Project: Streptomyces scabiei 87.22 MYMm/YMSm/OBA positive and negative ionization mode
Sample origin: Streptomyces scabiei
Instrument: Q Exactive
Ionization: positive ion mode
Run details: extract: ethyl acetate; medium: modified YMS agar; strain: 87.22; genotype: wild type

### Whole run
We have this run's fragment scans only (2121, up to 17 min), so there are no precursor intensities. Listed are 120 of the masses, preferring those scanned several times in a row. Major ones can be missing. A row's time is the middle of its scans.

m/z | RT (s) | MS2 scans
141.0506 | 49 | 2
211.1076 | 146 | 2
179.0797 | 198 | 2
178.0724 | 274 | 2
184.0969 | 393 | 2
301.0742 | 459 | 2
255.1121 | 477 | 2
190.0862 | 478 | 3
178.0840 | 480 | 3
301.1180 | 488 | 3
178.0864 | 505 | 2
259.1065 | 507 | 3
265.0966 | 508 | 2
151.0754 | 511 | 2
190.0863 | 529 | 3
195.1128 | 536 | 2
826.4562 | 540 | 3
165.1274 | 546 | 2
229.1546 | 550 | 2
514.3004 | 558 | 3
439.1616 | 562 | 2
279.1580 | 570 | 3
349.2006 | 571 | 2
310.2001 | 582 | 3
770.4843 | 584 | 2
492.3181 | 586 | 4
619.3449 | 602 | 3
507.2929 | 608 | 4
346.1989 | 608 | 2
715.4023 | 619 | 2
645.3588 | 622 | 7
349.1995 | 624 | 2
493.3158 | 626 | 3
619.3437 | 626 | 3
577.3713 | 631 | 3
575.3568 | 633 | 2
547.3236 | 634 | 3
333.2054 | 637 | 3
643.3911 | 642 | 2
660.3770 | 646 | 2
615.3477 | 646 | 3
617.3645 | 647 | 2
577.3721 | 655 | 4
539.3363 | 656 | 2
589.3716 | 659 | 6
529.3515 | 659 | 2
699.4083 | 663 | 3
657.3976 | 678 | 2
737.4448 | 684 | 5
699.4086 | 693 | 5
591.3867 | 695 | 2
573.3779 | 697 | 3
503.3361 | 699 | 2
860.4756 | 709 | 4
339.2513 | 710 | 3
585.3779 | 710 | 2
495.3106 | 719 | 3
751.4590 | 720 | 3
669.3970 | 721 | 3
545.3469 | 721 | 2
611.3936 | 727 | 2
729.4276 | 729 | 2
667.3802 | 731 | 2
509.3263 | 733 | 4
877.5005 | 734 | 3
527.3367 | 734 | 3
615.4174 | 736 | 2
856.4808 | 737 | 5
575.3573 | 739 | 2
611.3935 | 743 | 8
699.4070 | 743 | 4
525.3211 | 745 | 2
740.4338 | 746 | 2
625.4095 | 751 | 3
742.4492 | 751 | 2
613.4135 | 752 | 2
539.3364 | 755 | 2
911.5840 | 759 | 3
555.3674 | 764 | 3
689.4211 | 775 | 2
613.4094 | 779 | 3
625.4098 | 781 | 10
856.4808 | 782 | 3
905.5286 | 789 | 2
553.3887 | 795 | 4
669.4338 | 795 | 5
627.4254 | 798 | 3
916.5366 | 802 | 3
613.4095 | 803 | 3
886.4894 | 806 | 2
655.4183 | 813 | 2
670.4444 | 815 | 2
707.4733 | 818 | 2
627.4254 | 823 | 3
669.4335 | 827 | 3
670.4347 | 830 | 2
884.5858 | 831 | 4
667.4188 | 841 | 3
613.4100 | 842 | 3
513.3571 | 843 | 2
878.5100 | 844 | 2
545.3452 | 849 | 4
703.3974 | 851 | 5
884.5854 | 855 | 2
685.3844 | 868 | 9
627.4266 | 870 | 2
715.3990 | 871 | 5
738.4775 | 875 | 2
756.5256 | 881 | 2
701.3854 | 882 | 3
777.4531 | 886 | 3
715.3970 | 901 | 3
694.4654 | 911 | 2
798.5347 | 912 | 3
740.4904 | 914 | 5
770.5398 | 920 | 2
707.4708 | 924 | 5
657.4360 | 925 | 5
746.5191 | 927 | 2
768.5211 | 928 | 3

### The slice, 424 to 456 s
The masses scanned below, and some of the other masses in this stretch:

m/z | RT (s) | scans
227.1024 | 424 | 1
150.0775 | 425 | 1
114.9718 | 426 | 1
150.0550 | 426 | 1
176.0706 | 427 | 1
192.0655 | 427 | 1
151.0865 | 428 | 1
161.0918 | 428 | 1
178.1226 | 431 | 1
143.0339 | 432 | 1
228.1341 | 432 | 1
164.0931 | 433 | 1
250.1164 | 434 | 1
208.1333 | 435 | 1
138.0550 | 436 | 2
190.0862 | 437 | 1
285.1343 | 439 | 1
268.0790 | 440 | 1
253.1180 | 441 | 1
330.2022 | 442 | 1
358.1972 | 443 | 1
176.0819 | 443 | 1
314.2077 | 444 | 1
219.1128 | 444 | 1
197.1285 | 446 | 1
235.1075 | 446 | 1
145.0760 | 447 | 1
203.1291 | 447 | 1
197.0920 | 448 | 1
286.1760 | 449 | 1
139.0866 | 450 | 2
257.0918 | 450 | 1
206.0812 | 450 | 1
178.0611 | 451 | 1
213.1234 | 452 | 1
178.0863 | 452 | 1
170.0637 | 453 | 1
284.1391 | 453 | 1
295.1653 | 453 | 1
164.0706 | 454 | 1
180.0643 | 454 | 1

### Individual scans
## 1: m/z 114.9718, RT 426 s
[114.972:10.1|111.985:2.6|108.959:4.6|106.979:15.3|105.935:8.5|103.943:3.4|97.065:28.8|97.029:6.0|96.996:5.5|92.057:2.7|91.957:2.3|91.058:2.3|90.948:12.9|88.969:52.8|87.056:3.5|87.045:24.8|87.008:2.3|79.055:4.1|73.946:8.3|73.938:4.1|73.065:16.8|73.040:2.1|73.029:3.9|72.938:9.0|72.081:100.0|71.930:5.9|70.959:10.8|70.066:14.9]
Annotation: No confident match or formula.

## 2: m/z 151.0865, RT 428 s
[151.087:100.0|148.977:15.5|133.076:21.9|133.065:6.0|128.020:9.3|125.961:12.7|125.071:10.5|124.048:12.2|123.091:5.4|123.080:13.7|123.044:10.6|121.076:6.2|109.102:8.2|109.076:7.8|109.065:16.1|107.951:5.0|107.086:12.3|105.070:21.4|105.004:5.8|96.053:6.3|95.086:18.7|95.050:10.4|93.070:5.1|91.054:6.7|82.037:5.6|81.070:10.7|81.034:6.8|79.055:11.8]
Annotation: Ion formula C8H11N2O+; adduct and structure open.

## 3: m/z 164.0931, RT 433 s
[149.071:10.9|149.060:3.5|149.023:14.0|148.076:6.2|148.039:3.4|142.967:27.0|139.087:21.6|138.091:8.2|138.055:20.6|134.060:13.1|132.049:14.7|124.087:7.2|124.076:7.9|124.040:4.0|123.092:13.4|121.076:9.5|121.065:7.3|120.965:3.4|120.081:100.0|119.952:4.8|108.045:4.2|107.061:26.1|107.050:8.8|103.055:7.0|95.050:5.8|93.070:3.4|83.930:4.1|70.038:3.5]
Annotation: Fragments with one fitting formula: 148.076 C9H10NO+, 124.076 C7H10NO+, 123.092 C7H11N2+, 121.076 C7H9N2+, 121.065 C8H9O+, 120.081 C8H10N+, 107.061 C6H7N2+, 107.050 C7H7O+, 103.055 C8H7+, 95.050 C6H7O+.

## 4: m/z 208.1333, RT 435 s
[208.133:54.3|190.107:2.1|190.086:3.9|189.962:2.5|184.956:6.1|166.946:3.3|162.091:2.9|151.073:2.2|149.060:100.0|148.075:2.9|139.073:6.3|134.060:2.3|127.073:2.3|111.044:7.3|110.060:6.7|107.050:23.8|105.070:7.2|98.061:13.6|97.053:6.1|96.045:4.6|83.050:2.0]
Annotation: Ion formula C12H18NO2+; adduct and structure open. Estimated probability 0.99.
Peak assignments: 208.133 precursor; 149.060 C9H9O2+ (loss of C3H9N); 111.044 C6H7O2+ (loss of C6H11N); 110.060 C6H8NO+ (loss of C6H10O); 107.050 C7H7O+; 105.070 C8H9+; 98.061 C5H8NO+; 96.045 C5H6NO+

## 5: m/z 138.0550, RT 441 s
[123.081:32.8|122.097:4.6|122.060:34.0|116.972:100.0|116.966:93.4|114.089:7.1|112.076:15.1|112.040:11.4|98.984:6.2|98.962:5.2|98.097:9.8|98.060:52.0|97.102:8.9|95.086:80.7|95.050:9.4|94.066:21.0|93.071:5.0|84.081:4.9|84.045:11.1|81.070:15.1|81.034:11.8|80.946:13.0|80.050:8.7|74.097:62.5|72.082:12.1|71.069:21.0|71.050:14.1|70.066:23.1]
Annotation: Ion formula probably C7H8NO2+. Some main peaks are unassigned, so the spectrum may be mixed.

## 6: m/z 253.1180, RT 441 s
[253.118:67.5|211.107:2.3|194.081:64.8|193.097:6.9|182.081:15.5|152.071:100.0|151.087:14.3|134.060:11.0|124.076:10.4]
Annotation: Ion C12H17N2O4+, likely [M+H]+ of C12H16N2O4; structure open. Estimated probability 0.97. Class: Pyridines and derivatives.
Ranked candidates for C12H16N2O4 [M+H]+: CC(=O)NCc1c(COC(C)=O)cnc(C)c1O (in silico) (0.20); CC(=O)NCc1c(CO)cnc(C)c1OC(C)=O (0.03); something else (0.77)
Peak assignments: 253.118 precursor; 194.081 C10H12NO3+ (loss of C2H5NO); 193.097 C10H13N2O2+ (loss of C2H4O2); 182.081 C9H12NO3+ (loss of C3H5NO); 152.071 C8H10NO2+; 151.087 C8H11N2O+; 134.060 C8H8NO+; 124.076 C7H10NO+

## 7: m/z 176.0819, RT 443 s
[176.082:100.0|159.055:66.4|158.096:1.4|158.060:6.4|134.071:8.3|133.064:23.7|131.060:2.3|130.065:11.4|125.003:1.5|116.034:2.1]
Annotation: Ion C9H10N3O+, likely [M+H]+ of C9H9N3O; structure open. Estimated probability 0.85.
Ranked candidates for C9H9N3O [M+H]+: 4-methoxyquinazolin-2-amine, COc1nc(N)nc2ccccc12 (0.11); 2-amino-3-methylquinazolin-4-one, Cn1c(N)nc2ccccc2c1=O (0.04); something else (0.85)
Peak assignments: 176.082 precursor; 159.055 C9H7N2O+ (loss of NH3); 134.071 C7H8N3+ (loss of C2H2O); 133.064 C7H7N3+•

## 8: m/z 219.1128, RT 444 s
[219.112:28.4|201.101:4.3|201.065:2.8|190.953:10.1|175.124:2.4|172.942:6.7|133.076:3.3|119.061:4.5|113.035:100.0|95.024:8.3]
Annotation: Ion C12H15N2O2+, likely [M+H]+ of C12H14N2O2; structure open. Estimated probability 0.84.
Peak assignments: 219.112 precursor; 119.061 C7H7N2+; 113.035 C4H5N2O2+; 95.024 C4H3N2O+

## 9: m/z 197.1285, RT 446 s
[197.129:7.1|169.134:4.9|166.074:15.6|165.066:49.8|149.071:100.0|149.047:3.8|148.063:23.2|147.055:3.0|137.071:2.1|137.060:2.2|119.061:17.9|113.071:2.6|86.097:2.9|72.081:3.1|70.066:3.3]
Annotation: Ion formula C10H17N2O2+; adduct and structure open. Estimated probability 1.00.
Peak assignments: 197.129 precursor; 169.134 C9H17N2O+ (loss of CO); 149.071 C8H9N2O+; 119.061 C7H7N2+

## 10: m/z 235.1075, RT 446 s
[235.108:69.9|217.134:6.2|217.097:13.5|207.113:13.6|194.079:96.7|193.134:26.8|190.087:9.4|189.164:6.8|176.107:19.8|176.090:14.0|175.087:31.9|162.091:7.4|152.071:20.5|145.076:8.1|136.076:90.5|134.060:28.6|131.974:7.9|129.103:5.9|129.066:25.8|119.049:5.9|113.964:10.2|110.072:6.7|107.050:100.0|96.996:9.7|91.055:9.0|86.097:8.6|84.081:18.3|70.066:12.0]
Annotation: Ion formula C12H15N2O3+; adduct and structure open. Estimated probability 0.99.
Peak assignments: 235.108 precursor; 217.097 C12H13N2O2+ (loss of H2O); 207.113 C11H15N2O2+ (loss of CO); 190.087 C11H12NO2+ (loss of CH3NO); 176.107 C11H14NO+ (loss of CHNO2); 175.087 C10H11N2O+ (loss of C2H4O2); 162.091 C10H12NO+ (loss of C2H3NO2); 152.071 C8H10NO2+ (loss of C4H5NO); 145.076 C9H9N2+ (loss of C3H6O3); 136.076 C8H10NO+ (loss of C4H5NO2); 134.060 C8H8NO+; 129.066 C5H9N2O2+; 119.049 C8H7O+; 107.050 C7H7O+; 91.055 C7H7+; 84.081 C5H10N+; 70.066 C4H8N+

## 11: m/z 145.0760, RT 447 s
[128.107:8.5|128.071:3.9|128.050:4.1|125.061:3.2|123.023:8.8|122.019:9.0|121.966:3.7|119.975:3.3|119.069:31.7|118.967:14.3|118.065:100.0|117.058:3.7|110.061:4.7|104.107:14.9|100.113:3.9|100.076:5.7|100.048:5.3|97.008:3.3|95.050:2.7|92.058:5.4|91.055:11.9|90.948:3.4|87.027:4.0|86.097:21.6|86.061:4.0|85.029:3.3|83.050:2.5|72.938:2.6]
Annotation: Ion C9H9N2+, likely [M+H]+ of C9H8N2; structure open. Estimated probability 0.94.
Peak assignments: 128.050 C9H6N+ (loss of NH3); 118.065 C8H8N+ (loss of HCN); 91.055 C7H7+ (loss of C2H2N2)

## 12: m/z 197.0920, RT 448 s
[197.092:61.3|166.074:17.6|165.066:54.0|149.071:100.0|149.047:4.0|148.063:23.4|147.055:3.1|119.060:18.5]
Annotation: Ion C9H13N2O3+, likely [M+H]+ of C9H12N2O3; structure open. Estimated probability 0.71.
Ranked candidates for C9H12N2O3 [M+H]+: CON=Cc1c(CO)cnc(C)c1O (0.41); something else (0.59)
Peak assignments: 197.092 precursor; 166.074 C8H10N2O2+•; 165.066 C8H9N2O2+ (loss of CH4O); 149.071 C8H9N2O+ (loss of CH4O2); 148.063 C8H8N2O+•; 119.060 C7H7N2+ (loss of C2H6O3)

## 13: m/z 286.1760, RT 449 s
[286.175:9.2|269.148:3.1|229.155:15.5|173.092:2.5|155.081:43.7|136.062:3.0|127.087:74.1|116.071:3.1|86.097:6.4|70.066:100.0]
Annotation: Ion C13H24N3O4+, likely [M+H]+ of C13H23N3O4; structure open. Estimated probability 0.98.
Ranked candidates for C13H23N3O4 [M+H]+: Gly-Pro-Ile, CCC(C)C(NC(=O)C1CCCN1C(=O)CN)C(=O)O (0.16); Gly-Pro-Leu, CC(C)CC(NC(=O)C1CCCN1C(=O)CN)C(=O)O (0.10); something else (0.74)
Peak assignments: 286.175 precursor; 229.155 C11H21N2O3+ (loss of C2H3NO); 155.081 C7H11N2O2+; 127.087 C6H11N2O+; 86.097 C5H12N+; 70.066 C4H8N+

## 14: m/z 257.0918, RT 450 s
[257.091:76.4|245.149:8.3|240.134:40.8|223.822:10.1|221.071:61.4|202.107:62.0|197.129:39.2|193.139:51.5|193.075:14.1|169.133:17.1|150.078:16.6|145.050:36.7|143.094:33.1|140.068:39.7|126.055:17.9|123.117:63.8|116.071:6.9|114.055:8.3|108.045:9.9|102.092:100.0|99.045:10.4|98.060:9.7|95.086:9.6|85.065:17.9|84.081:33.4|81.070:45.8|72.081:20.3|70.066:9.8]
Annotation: Losses from the precursor: 2 H2O to 221.071, CH2O2 + H2O to 193.075. Fragments with one fitting formula: 150.078 C6H8N5+, 116.071 C5H10NO2+, 108.045 C6H6NO+, 102.092 C5H12NO+, 99.045 C5H7O2+, 98.060 C5H8NO+, 95.086 C7H11+, 84.081 C5H10N+, 81.070 C6H9+.

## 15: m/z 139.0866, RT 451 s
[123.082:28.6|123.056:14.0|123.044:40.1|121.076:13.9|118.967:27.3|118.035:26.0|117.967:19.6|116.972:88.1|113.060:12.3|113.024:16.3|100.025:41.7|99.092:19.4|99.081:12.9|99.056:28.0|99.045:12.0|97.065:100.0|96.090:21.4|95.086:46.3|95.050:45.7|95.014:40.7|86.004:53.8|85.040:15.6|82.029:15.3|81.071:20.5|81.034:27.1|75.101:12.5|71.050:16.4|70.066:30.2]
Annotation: Ion formula probably C7H11N2O+. Some main peaks are unassigned, so the spectrum may be mixed.

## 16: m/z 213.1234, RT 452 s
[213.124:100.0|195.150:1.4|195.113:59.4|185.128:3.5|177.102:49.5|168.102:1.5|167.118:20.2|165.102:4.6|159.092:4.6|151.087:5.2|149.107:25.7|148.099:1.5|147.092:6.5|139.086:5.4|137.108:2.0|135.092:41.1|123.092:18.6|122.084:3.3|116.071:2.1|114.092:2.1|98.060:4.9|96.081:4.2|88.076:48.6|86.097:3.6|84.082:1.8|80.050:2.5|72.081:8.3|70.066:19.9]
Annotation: Ion C10H17N2O3+, likely [M+H]+ of C10H16N2O3; structure open. Estimated probability 0.94.
Ranked candidates for C10H16N2O3 [M+H]+: Cc1cnc(C)c(CC(O)C(O)CO)n1 (in silico) (0.08); 4-(5,6-dimethylpyrazin-2-yl)butane-1,2,3-triol, Cc1ncc(CC(O)C(O)CO)nc1C (0.07); Cc1cnc(CC(O)C(O)CO)c(C)n1 (in silico) (0.04); something else (0.81)
Peak assignments: 213.124 precursor; 195.113 C10H15N2O2+ (loss of H2O); 177.102 C10H13N2O+ (loss of 2 H2O); 167.118 C9H15N2O+ (loss of CH2O2); 165.102 C9H13N2O+ (loss of CH4O2); 159.092 C10H11N2+ (loss of 3 H2O); 151.087 C8H11N2O+ (loss of C2H6O2); 149.107 C9H13N2+ (loss of CH2O2 + H2O); 147.092 C9H11N2+; 139.086 C7H11N2O+ (loss of C3H6O2); 135.092 C8H11N2+ (loss of C2H6O3); 123.092 C7H11N2+ (loss of C3H6O3); 98.060 C5H8NO+; 96.081 C6H10N+; 88.076 C4H10NO+; 86.097 C5H12N+; 80.050 C5H6N+; 72.081 C4H10N+; 70.066 C4H8N+

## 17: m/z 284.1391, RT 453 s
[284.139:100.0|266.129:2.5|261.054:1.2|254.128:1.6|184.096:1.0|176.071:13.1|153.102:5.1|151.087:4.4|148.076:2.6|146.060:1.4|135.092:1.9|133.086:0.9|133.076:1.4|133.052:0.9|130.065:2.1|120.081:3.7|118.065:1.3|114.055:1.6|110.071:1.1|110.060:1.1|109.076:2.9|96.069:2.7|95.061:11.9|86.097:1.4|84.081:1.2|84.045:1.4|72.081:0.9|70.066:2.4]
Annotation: Ion formula C16H18N3O2+; adduct and structure open. Estimated probability 0.91.
Peak assignments: 284.139 precursor; 266.129 C16H16N3O+ (loss of H2O); 176.071 C10H10NO2+; 153.102 C8H13N2O+; 151.087 C8H11N2O+; 148.076 C9H10NO+; 146.060 C9H8NO+; 135.092 C8H11N2+; 133.076 C8H9N2+; 130.065 C9H8N+; 120.081 C8H10N+; 118.065 C8H8N+; 114.055 C5H8NO2+; 110.071 C5H8N3+; 110.060 C6H8NO+; 109.076 C6H9N2+; 95.061 C5H7N2+; 86.097 C5H12N+; 84.081 C5H10N+; 84.045 C4H6NO+; 72.081 C4H10N+; 70.066 C4H8N+

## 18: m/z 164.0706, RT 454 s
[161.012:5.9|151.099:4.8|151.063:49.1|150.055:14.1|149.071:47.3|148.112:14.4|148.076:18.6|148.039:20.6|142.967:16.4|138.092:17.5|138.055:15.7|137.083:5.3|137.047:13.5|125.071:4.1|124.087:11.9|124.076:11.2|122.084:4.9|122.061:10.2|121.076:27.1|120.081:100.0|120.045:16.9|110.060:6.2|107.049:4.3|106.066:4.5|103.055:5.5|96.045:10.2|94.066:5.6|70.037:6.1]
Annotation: Ion formula C9H10NO2+; adduct and structure open. Estimated probability 0.99.
Peak assignments: 151.063 C8H9NO2+•; 150.055 C8H8NO2+ (loss of CH2); 148.039 C8H6NO2+ (loss of CH4); 138.055 C7H8NO2+ (loss of C2H2); 137.047 C7H7NO2+•; 122.061 C7H8NO+ (loss of C2H2O); 120.081 C8H10N+ (loss of CO2); 120.045 C7H6NO+ (loss of C2H4O); 110.060 C6H8NO+ (loss of C3H2O); 107.049 C7H7O+ (loss of C2H3NO); 106.066 C7H8N+ (loss of C2H2O2); 103.055 C8H7+ (loss of CH3NO2); 96.045 C5H6NO+ (loss of C4H4O); 94.066 C6H8N+ (loss of C3H2O2)

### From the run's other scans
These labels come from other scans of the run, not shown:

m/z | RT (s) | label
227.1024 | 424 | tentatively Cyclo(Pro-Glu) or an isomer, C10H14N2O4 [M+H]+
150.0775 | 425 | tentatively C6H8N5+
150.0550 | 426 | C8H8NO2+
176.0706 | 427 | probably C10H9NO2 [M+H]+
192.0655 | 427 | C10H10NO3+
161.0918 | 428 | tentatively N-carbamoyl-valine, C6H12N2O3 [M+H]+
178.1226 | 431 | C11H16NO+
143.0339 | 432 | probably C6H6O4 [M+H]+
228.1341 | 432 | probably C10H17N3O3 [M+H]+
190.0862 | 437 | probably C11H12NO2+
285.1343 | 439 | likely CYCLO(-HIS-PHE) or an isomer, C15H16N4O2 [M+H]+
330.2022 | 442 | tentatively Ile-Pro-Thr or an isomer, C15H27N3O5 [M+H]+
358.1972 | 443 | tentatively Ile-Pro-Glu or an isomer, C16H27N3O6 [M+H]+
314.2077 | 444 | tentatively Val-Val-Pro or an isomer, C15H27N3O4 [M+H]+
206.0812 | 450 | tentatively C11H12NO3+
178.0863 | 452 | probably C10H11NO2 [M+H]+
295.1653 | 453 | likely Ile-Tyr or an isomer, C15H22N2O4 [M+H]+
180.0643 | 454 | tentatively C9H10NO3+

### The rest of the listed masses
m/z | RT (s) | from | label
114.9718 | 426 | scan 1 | not assigned
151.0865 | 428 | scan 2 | probably C8H11N2O+
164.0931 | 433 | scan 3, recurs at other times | not assigned (perhaps background, or a peak's tail)
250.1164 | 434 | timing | probably [M+Na]+ of the molecule that gives 228.1341 (C10H17N3O3)
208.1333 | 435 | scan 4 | C12H18NO2+
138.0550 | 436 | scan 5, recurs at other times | tentatively C7H8NO2+ (the spectrum may be mixed) (perhaps background, or a peak's tail)
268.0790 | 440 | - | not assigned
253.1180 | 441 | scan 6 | probably C12H16N2O4 [M+H]+
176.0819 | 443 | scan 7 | probably C9H9N3O [M+H]+
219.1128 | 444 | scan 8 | probably C12H14N2O2 [M+H]+
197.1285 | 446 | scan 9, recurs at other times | C10H17N2O2+ (perhaps background, or a peak's tail)
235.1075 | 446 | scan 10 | C12H15N2O3+
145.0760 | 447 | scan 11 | probably C9H8N2 [M+H]+
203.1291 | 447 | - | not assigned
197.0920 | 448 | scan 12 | probably C9H12N2O3 [M+H]+
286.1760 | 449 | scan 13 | probably C13H23N3O4 [M+H]+
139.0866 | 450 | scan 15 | tentatively C7H11N2O+ (the spectrum may be mixed)
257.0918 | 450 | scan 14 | not assigned
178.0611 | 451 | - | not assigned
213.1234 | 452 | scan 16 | probably C10H16N2O3 [M+H]+
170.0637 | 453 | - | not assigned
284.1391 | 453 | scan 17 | C16H18N3O2+
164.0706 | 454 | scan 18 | C9H10NO2+

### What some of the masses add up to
- At 432 s, 2 masses probably come from one molecule, C10H17N3O3: 228.1341 [M+H]+ and 250.1164 [M+Na]+.